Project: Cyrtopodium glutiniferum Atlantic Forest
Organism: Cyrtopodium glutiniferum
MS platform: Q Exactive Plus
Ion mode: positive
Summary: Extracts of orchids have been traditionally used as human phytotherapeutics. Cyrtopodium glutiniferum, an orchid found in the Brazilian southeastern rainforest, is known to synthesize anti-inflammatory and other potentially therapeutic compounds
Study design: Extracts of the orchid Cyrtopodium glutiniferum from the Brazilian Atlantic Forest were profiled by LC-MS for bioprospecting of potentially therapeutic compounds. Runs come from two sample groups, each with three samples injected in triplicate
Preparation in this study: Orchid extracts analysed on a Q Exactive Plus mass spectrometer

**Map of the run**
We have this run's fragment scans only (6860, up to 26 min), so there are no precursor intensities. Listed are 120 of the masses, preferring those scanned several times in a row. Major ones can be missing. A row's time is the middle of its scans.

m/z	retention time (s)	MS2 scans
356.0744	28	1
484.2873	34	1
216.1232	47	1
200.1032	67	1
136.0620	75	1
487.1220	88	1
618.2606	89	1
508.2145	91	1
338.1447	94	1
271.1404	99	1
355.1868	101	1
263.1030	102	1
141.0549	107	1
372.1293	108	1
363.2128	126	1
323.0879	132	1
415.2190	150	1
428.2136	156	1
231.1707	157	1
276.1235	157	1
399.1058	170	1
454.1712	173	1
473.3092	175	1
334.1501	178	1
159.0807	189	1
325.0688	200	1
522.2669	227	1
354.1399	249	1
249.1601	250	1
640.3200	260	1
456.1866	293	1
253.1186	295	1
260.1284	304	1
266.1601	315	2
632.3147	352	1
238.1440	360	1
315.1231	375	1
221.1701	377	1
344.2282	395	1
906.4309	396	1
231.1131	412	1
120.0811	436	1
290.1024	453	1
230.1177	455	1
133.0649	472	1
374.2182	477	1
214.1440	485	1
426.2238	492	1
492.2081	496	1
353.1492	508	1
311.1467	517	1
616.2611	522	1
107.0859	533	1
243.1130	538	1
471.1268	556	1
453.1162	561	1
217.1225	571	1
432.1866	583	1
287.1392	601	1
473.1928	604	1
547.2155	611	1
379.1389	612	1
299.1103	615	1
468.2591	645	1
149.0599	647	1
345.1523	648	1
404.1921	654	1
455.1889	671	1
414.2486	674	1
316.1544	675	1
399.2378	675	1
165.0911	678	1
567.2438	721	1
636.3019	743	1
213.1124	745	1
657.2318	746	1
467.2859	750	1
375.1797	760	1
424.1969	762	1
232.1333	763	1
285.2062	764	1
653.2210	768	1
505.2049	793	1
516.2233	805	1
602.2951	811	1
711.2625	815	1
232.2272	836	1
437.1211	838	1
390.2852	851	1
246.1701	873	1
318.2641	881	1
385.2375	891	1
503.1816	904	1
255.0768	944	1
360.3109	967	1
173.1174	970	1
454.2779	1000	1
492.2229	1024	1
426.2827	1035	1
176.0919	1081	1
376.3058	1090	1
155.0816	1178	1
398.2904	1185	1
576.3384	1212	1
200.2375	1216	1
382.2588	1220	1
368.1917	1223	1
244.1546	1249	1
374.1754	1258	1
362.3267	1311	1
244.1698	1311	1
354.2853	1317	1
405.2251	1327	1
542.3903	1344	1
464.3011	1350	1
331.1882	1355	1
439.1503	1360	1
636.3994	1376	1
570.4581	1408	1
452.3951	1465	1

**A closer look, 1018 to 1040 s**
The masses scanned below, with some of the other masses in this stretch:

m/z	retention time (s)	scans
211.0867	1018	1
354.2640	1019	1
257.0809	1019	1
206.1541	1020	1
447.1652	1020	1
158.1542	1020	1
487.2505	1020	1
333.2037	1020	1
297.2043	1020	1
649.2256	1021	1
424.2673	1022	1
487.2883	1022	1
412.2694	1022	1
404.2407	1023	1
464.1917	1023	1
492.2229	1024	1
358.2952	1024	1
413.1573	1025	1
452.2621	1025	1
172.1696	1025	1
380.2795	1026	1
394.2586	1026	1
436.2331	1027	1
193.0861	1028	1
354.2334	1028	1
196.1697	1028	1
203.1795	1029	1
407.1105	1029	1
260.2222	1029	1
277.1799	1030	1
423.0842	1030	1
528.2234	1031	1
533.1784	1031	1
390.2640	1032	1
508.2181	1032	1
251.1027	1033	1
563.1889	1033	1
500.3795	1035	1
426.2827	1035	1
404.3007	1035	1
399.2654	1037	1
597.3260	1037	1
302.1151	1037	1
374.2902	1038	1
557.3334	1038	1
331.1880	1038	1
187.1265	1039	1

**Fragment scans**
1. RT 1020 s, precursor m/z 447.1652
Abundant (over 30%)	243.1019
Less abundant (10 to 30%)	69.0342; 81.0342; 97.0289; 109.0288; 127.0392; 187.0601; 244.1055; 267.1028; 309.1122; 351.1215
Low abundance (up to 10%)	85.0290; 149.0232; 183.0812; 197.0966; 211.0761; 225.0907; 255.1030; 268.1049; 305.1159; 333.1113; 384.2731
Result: Likely formula C23H26O9 ([M+H]+, ion C23H27O9+). (p = 0.99).
Annotated peaks: 69.0342 C4H5O+; 81.0342 C5H5O+; 85.0290 C4H5O2+; 97.0289 C5H5O2+; 109.0288 C6H5O2+; 127.0392 C6H7O3+; 187.0601 C8H11O5+; 211.0761 C14H11O2+; 243.1019 C15H15O3+; 267.1028 C17H15O3+

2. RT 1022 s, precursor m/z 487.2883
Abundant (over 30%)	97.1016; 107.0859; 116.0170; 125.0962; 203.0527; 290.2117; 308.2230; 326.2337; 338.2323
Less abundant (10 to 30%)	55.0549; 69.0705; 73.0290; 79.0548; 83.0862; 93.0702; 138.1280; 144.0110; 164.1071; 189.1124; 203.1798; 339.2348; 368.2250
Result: Low-mass fragments fit 138.1280 C9H16N+, 125.0962 C8H13O+, 107.0859 C8H11+, 97.1016 C7H13+, 93.0702 C7H9+, 83.0862 C6H11+, 79.0548 C6H7+, 73.0290 C3H5O2+, 69.0705 C5H9+, 55.0549 C4H7+.

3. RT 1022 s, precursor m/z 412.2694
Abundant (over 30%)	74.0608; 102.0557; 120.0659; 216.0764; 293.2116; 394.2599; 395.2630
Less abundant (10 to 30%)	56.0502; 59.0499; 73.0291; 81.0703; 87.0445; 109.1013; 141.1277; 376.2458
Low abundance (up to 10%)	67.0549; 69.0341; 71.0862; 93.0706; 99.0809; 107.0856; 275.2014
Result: Likely formula C22H37NO6 ([M+H]+, ion C22H38NO6+). (p = 0.82). Likely class: Carboxylic acids and derivatives.
Annotated peaks: 56.0502 C3H6N+; 59.0499 C3H7O+; 67.0549 C5H7+; 69.0341 C4H5O+; 71.0862 C5H11+; 73.0291 C3H5O2+; 74.0608 C3H8NO+; 81.0703 C6H9+; 87.0445 C4H7O2+; 93.0706 C7H9+; 99.0809 C6H11O+; 102.0557 C4H8NO2+; 107.0856 C8H11+; 109.1013 C8H13+; 120.0659 C4H10NO3+; 141.1277 C9H17O+; 275.2014 C18H27O2+; 293.2116 C18H29O3+; 394.2599 C22H36NO5+

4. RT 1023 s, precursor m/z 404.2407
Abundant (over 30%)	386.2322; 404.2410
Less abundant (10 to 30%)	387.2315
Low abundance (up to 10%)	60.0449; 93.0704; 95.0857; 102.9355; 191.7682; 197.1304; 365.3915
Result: Ion formula probably C21H35NNaO5+. (p = 0.52).
Annotated peaks: 60.0449 C2H6NO+; 93.0704 C7H9+; 95.0857 C7H11+; 386.2322 C21H33NNaO4+; 404.2410 precursor

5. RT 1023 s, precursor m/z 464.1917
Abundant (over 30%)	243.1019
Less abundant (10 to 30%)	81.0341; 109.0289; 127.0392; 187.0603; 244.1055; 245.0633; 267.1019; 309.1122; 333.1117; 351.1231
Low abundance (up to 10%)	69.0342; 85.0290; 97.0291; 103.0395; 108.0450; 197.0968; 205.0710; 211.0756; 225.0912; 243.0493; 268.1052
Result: Comes out with scan 1, and together they fit one molecule, C23H26O9, as [M+H]+ there and [M+NH4]+ here. That would make the ion C23H30NO9+.
Annotated peaks: 69.0342 C4H5O+; 81.0341 C5H5O+; 85.0290 C4H5O2+; 97.0291 C5H5O2+; 103.0395 C4H7O3+; 109.0289 C6H5O2+; 127.0392 C6H7O3+; 187.0603 C8H11O5+; 197.0968 C14H13O+; 205.0710 C8H13O6+; 211.0756 C14H11O2+; 225.0912 C15H13O2+; 243.1019 C15H15O3+; 267.1019 C17H15O3+

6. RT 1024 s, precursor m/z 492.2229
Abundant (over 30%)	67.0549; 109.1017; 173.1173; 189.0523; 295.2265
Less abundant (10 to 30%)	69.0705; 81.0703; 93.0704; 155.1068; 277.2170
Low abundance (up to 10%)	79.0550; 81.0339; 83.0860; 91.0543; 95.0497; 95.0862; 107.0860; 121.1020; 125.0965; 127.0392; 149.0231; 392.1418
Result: Low-mass fragments fit 127.0392 C6H7O3+, 125.0965 C8H13O+, 121.1020 C9H13+, 109.1017 C8H13+, 107.0860 C8H11+, 95.0862 C7H11+, 95.0497 C6H7O+, 93.0704 C7H9+, 91.0543 C7H7+, 83.0860 C6H11+, 81.0703 C6H9+, 81.0339 C5H5O+, 79.0550 C6H7+, 69.0705 C5H9+, 67.0549 C5H7+.

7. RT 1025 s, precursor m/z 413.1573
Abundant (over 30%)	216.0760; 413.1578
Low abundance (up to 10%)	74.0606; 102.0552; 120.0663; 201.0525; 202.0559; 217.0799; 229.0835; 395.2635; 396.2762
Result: Likely formula C21H26O7 ([M+Na]+, ion C21H26NaO7+). (p = 0.97).
Ranked candidates for C21H26O7 [M+Na]+: C=CCc1cc(OC)c(OC(CO)C(O)c2ccc(O)c(OC)c2)c(OC)c1 (in silico): 7%; C=CCc1cc(OC)c(OC(C)C(O)c2cc(O)c(O)c(OC)c2)c(OC)c1 (in silico): 6%; other: 87%
Annotated peaks: 201.0525 C10H10NaO3+; 216.0760 C11H13NaO3+•; 413.1578 precursor

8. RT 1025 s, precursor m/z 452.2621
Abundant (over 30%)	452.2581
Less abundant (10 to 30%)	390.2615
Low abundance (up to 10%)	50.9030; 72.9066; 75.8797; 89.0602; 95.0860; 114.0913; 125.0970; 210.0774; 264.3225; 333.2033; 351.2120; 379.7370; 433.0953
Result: Low-mass fragments fit 125.0970 C8H13O+, 95.0860 C7H11+, 89.0602 C4H9O2+. Often a marker: 89.0602 (polyethylene glycol unit); isomers are possible.

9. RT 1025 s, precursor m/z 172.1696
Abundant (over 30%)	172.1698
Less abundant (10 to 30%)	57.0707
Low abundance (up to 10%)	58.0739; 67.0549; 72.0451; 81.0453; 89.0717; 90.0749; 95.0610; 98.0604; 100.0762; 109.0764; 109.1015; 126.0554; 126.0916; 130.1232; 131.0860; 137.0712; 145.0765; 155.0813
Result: Tentatively N,N-Dimethyloctanamide, CCCCCCCC(=O)N(C)C or a related isomer (C10H21NO, [M+H]+). (p = 0.54).
Ranked candidates for C10H21NO [M+H]+: N,N-Dimethyloctanamide, CCCCCCCC(=O)N(C)C: 38%; other: 62%
Annotated peaks: 57.0707 C4H9+; 67.0549 C5H7+; 72.0451 C3H6NO+; 100.0762 C5H10NO+; 109.1015 C8H13+; 130.1232 C7H16NO+; 172.1698 precursor

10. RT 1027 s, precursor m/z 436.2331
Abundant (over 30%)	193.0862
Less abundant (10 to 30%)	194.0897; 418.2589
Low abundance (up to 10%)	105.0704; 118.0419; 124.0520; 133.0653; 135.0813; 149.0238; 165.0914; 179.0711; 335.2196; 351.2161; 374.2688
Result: Likely formula C23H30O7 ([M+NH4]+, ion C23H34NO7+). (p = 0.98).
Ranked candidates for C23H30O7 [M+NH4]+: C=CCc1cc(OC)c(OC(C)C(O)c2cc(OC)c(OC)c(OC)c2)c(OC)c1: 25%; C=CCc1cc(OC)c(OC(C)C(OC)c2cc(OC)c(O)c(OC)c2)c(OC)c1 (in silico): 9%; other: 66%
Annotated peaks: 133.0653 C9H9O+; 135.0813 C9H11O+; 165.0914 C10H13O2+; 179.0711 C10H11O3+; 193.0862 C11H13O3+

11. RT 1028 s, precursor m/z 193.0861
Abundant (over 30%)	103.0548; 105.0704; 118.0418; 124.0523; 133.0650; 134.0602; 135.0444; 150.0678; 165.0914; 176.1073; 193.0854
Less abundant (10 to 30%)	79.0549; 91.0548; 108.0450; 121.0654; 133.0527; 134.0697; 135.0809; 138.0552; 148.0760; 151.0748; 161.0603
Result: Likely formula C11H12O3 ([M+H]+, ion C11H13O3+). (p = 0.74).
Annotated peaks: 79.0549 C6H7+; 91.0548 C7H7+; 103.0548 C8H7+; 105.0704 C8H9+; 118.0418 C8H6O+•; 121.0654 C8H9O+; 124.0523 C7H8O2+•; 133.0650 C9H9O+; 135.0444 C8H7O2+; 135.0809 C9H11O+; 150.0678 C9H10O2+•; 161.0603 C10H9O2+; 165.0914 C10H13O2+; 193.0854 precursor

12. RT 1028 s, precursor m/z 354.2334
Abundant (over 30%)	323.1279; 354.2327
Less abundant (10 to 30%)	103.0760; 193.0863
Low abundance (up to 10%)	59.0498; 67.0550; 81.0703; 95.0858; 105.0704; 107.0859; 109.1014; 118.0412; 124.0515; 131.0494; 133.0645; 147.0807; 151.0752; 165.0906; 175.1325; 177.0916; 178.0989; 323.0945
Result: Low-mass fragments fit 147.0807 C10H11O+, 131.0494 C9H7O+, 109.1014 C8H13+, 107.0859 C8H11+, 105.0704 C8H9+, 103.0760 C5H11O2+, 95.0858 C7H11+, 81.0703 C6H9+, 67.0550 C5H7+, 59.0498 C3H7O+.

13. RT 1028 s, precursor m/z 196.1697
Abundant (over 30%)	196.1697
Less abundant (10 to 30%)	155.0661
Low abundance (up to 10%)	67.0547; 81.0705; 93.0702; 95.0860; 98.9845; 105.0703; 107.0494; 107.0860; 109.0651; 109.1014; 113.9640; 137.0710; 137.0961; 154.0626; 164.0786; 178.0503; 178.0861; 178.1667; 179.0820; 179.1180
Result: Ion formula probably C12H22NO+.

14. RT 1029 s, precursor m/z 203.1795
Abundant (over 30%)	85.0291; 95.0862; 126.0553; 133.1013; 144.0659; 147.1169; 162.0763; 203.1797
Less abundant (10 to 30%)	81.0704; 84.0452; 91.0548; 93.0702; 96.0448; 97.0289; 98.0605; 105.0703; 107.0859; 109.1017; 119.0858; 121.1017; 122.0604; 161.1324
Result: Composition C15H23+; not identified further. (p = 1.00).
Annotated peaks: 81.0704 C6H9+; 91.0548 C7H7+; 93.0702 C7H9+; 95.0862 C7H11+; 105.0703 C8H9+; 107.0859 C8H11+; 109.1017 C8H13+; 119.0858 C9H11+; 121.1017 C9H13+; 133.1013 C10H13+; 147.1169 C11H15+; 161.1324 C12H17+; 203.1797 precursor

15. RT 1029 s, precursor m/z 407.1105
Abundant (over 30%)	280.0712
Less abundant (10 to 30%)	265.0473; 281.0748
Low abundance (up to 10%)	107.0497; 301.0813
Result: Ion formula probably C21H20NaO7+. (p = 0.61).
Annotated peaks: 107.0497 C7H7O+; 265.0473 C14H10NaO4+; 280.0712 C15H13NaO4+•

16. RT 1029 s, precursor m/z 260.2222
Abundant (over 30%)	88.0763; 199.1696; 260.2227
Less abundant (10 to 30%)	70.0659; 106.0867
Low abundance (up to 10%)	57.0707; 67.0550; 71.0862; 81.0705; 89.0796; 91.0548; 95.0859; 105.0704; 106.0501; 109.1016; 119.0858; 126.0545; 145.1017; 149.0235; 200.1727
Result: Likely formula C14H29NO3 ([M+H]+, ion C14H30NO3+). (p = 0.98). Likely class: Fatty Acyls.
Annotated peaks: 70.0659 C4H8N+; 71.0862 C5H11+; 81.0705 C6H9+; 88.0763 C4H10NO+; 91.0548 C7H7+; 95.0859 C7H11+; 105.0704 C8H9+; 106.0867 C4H12NO2+; 199.1696 C12H23O2+; 260.2227 precursor

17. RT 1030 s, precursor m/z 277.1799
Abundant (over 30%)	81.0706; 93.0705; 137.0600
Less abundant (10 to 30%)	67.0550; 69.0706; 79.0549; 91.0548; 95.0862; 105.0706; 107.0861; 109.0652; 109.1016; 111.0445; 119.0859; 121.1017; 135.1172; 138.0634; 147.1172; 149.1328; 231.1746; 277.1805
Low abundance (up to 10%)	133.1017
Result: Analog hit: 4,4a-Dimethyl-6-prop-1-en-2-yl-1,3,4,5,6,7-hexahydronaphthalen-2-one | C=C(C)C1CC=C2CC(=O)CC(C)C2(C)C1 | [M+H]+ | delta +58.0055 | +C2H2O2. Likely C17H24O3, observed as [M+H]+. Treat the relationship as a lead only.
Annotated peaks: 67.0550 C5H7+; 69.0706 C5H9+; 79.0549 C6H7+; 81.0706 C6H9+; 91.0548 C7H7+; 93.0705 C7H9+; 95.0862 C7H11+; 105.0706 C8H9+; 107.0861 C8H11+; 109.0652 C7H9O+; 109.1016 C8H13+; 111.0445 C6H7O2+; 119.0859 C9H11+; 121.1017 C9H13+; 133.1017 C10H13+; 135.1172 C10H15+; 137.0600 C8H9O2+; 149.1328 C11H17+; 277.1805 precursor

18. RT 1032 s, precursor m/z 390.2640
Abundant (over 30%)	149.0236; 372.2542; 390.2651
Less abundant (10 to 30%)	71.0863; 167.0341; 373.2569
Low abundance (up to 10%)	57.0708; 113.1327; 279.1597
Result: Composition C23H36NO4+; not identified further. (p = 1.00).
Annotated peaks: 57.0708 C4H9+; 71.0863 C5H11+; 149.0236 C8H5O3+; 167.0341 C8H7O4+; 372.2542 C23H34NO3+; 390.2651 precursor

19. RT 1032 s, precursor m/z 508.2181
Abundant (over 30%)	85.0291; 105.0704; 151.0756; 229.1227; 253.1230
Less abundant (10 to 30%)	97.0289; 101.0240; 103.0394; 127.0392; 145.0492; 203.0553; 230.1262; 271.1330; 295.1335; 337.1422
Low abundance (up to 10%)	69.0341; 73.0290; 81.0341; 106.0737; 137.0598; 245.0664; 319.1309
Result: Likely formula C25H30O10 ([M+NH4]+, ion C25H34NO10+). (p = 0.99).
Annotated peaks: 69.0341 C4H5O+; 73.0290 C3H5O2+; 81.0341 C5H5O+; 85.0291 C4H5O2+; 97.0289 C5H5O2+; 101.0240 C4H5O3+; 103.0394 C4H7O3+; 105.0704 C8H9+; 127.0392 C6H7O3+; 137.0598 C8H9O2+; 145.0492 C6H9O4+; 151.0756 C9H11O2+; 203.0553 C8H11O6+; 229.1227 C15H17O2+; 245.0664 C10H13O7+; 253.1230 C17H17O2+; 295.1335 C19H19O3+

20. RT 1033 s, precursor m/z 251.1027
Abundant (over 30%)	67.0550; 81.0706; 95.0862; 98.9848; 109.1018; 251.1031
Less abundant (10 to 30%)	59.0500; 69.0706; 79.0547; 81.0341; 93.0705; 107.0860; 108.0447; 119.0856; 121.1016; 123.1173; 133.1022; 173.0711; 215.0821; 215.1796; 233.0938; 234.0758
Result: Composition C12H15N2O4+; not identified further. Another ion of the same compound would help confirm this. (p = 0.94).
Annotated peaks: 59.0500 C3H7O+; 67.0550 C5H7+; 69.0706 C5H9+; 79.0547 C6H7+; 81.0341 C5H5O+; 81.0706 C6H9+; 93.0705 C7H9+; 95.0862 C7H11+; 107.0860 C8H11+; 108.0447 C6H6NO+; 109.1018 C8H13+; 119.0856 C9H11+; 121.1016 C9H13+; 123.1173 C9H15+; 133.1022 C10H13+; 173.0711 C10H9N2O+; 215.0821 C12H11N2O2+; 233.0938 C12H13N2O3+; 251.1031 precursor

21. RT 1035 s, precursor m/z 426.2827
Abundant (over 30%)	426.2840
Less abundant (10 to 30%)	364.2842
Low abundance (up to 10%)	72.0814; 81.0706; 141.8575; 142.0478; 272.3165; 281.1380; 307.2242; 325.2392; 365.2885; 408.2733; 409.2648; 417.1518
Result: Likely formula C21H41NO6 ([M+Na]+, ion C21H41NNaO6+). (p = 0.90).
Annotated peaks: 72.0814 C4H10N+; 81.0706 C6H9+; 142.0478 C4H9NNaO3+; 281.1380 C13H22NaO5+; 325.2392 C19H33O4+; 364.2842 C20H39NNaO3+; 408.2733 C21H39NNaO5+; 426.2840 precursor

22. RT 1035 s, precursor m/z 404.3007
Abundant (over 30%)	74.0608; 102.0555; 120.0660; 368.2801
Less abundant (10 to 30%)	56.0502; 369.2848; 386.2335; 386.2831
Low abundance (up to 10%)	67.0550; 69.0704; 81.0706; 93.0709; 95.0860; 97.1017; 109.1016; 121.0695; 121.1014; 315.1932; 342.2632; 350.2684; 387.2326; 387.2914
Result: Elutes with scan 21, and the two masses fit one molecule, C21H41NO6, as [M+Na]+ there and [M+H]+ here. So this ion is probably C21H42NO6+.
Annotated peaks: 56.0502 C3H6N+; 67.0550 C5H7+; 69.0704 C5H9+; 74.0608 C3H8NO+; 81.0706 C6H9+; 93.0709 C7H9+; 95.0860 C7H11+; 97.1017 C7H13+; 102.0555 C4H8NO2+; 109.1016 C8H13+; 120.0660 C4H10NO3+; 121.1014 C9H13+; 368.2801 C21H38NO4+

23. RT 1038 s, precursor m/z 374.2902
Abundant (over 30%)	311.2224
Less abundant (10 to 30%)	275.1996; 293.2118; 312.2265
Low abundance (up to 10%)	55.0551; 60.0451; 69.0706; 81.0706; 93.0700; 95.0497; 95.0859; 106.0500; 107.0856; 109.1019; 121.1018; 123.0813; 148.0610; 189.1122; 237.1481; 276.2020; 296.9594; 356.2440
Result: Composition C20H40NO5+; not identified further. (p = 0.94).
Annotated peaks: 55.0551 C4H7+; 69.0706 C5H9+; 81.0706 C6H9+; 95.0497 C6H7O+; 109.1019 C8H13+; 121.1018 C9H13+; 123.0813 C8H11O+; 189.1122 C9H17O4+; 293.2118 C18H29O3+; 311.2224 C18H31O4+

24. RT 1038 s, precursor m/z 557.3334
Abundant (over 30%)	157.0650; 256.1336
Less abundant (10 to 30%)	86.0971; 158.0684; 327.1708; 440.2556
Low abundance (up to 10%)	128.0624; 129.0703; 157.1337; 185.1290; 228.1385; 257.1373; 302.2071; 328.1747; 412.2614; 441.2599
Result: Likely formula C30H44N4O6 ([M+H]+, ion C30H45N4O6+). (p = 0.95). Likely class: Carboxylic acids and derivatives.
Annotated peaks: 86.0971 C5H12N+; 129.0703 C10H9+; 157.0650 C11H9O+; 157.1337 C8H17N2O+; 185.1290 C9H17N2O2+; 228.1385 C15H18NO+; 256.1336 C16H18NO2+; 327.1708 C19H23N2O3+; 412.2614 C24H34N3O3+; 440.2556 C25H34N3O4+

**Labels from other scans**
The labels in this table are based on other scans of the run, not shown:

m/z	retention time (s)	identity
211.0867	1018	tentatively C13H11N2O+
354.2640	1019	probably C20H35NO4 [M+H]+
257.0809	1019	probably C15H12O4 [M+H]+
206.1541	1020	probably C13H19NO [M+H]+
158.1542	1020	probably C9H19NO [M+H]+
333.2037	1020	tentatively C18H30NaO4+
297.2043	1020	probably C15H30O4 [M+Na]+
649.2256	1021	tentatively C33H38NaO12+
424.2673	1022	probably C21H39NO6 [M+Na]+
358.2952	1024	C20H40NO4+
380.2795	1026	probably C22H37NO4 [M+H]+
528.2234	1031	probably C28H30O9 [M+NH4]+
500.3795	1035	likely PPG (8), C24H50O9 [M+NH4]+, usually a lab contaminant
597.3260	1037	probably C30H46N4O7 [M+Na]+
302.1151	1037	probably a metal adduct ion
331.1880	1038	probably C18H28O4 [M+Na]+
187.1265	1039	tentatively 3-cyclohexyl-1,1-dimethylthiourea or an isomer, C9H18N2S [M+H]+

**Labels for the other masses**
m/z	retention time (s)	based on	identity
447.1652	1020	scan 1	probably C23H26O9 [M+H]+
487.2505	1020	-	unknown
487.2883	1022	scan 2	unknown
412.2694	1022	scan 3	probably C22H37NO6 [M+H]+
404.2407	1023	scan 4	tentatively C21H35NNaO5+
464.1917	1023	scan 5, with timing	probably [M+NH4]+ of the molecule that gives 447.1652 (C23H26O9)
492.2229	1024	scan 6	unknown
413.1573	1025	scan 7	probably C21H26O7 [M+Na]+
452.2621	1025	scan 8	unknown
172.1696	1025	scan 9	tentatively N,N-Dimethyloctanamide or an isomer, C10H21NO [M+H]+, usually a lab contaminant
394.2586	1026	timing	probably [M+H-H2O]+ of the molecule that gives 412.2694 (C22H37NO6)
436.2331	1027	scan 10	probably C23H30O7 [M+NH4]+
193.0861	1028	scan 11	probably C11H12O3 [M+H]+
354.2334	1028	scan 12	unknown
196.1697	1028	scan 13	tentatively C12H22NO+
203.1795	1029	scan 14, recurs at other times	C15H23+ (perhaps background, or a peak's tail)
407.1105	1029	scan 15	tentatively C21H20NaO7+
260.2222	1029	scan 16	probably C14H29NO3 [M+H]+
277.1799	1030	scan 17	probably C17H24O3 [M+H]+
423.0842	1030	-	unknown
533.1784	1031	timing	probably [M+Na]+ of the molecule that gives 528.2234 (C28H30O9)
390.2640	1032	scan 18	C23H36NO4+
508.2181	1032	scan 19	probably C25H30O10 [M+NH4]+
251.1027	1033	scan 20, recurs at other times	probably C12H15N2O4+ (perhaps background, or a peak's tail)
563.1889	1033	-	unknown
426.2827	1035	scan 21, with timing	probably [M+Na]+ of the molecule that gives 404.3007 (C21H41NO6)
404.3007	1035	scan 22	probably C21H41NO6 [M+H]+
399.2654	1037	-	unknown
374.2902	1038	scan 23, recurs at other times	C20H40NO5+ (perhaps background, or a peak's tail)
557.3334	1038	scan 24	probably C30H44N4O6 [M+H]+

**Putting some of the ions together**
- At 1020 s, 2 masses probably come from one molecule, C23H26O9: 447.1652 [M+H]+ and 464.1917 [M+NH4]+.
- At 1022 s, 2 masses probably come from one molecule, C22H37NO6: 412.2694 [M+H]+ and 394.2586 [M+H-H2O]+.
- At 1031 s, 2 masses probably come from one molecule, C28H30O9: 528.2234 [M+NH4]+ and 533.1784 [M+Na]+.
- At 1035 s, 2 masses probably come from one molecule, C21H41NO6: 404.3007 [M+H]+ and 426.2827 [M+Na]+.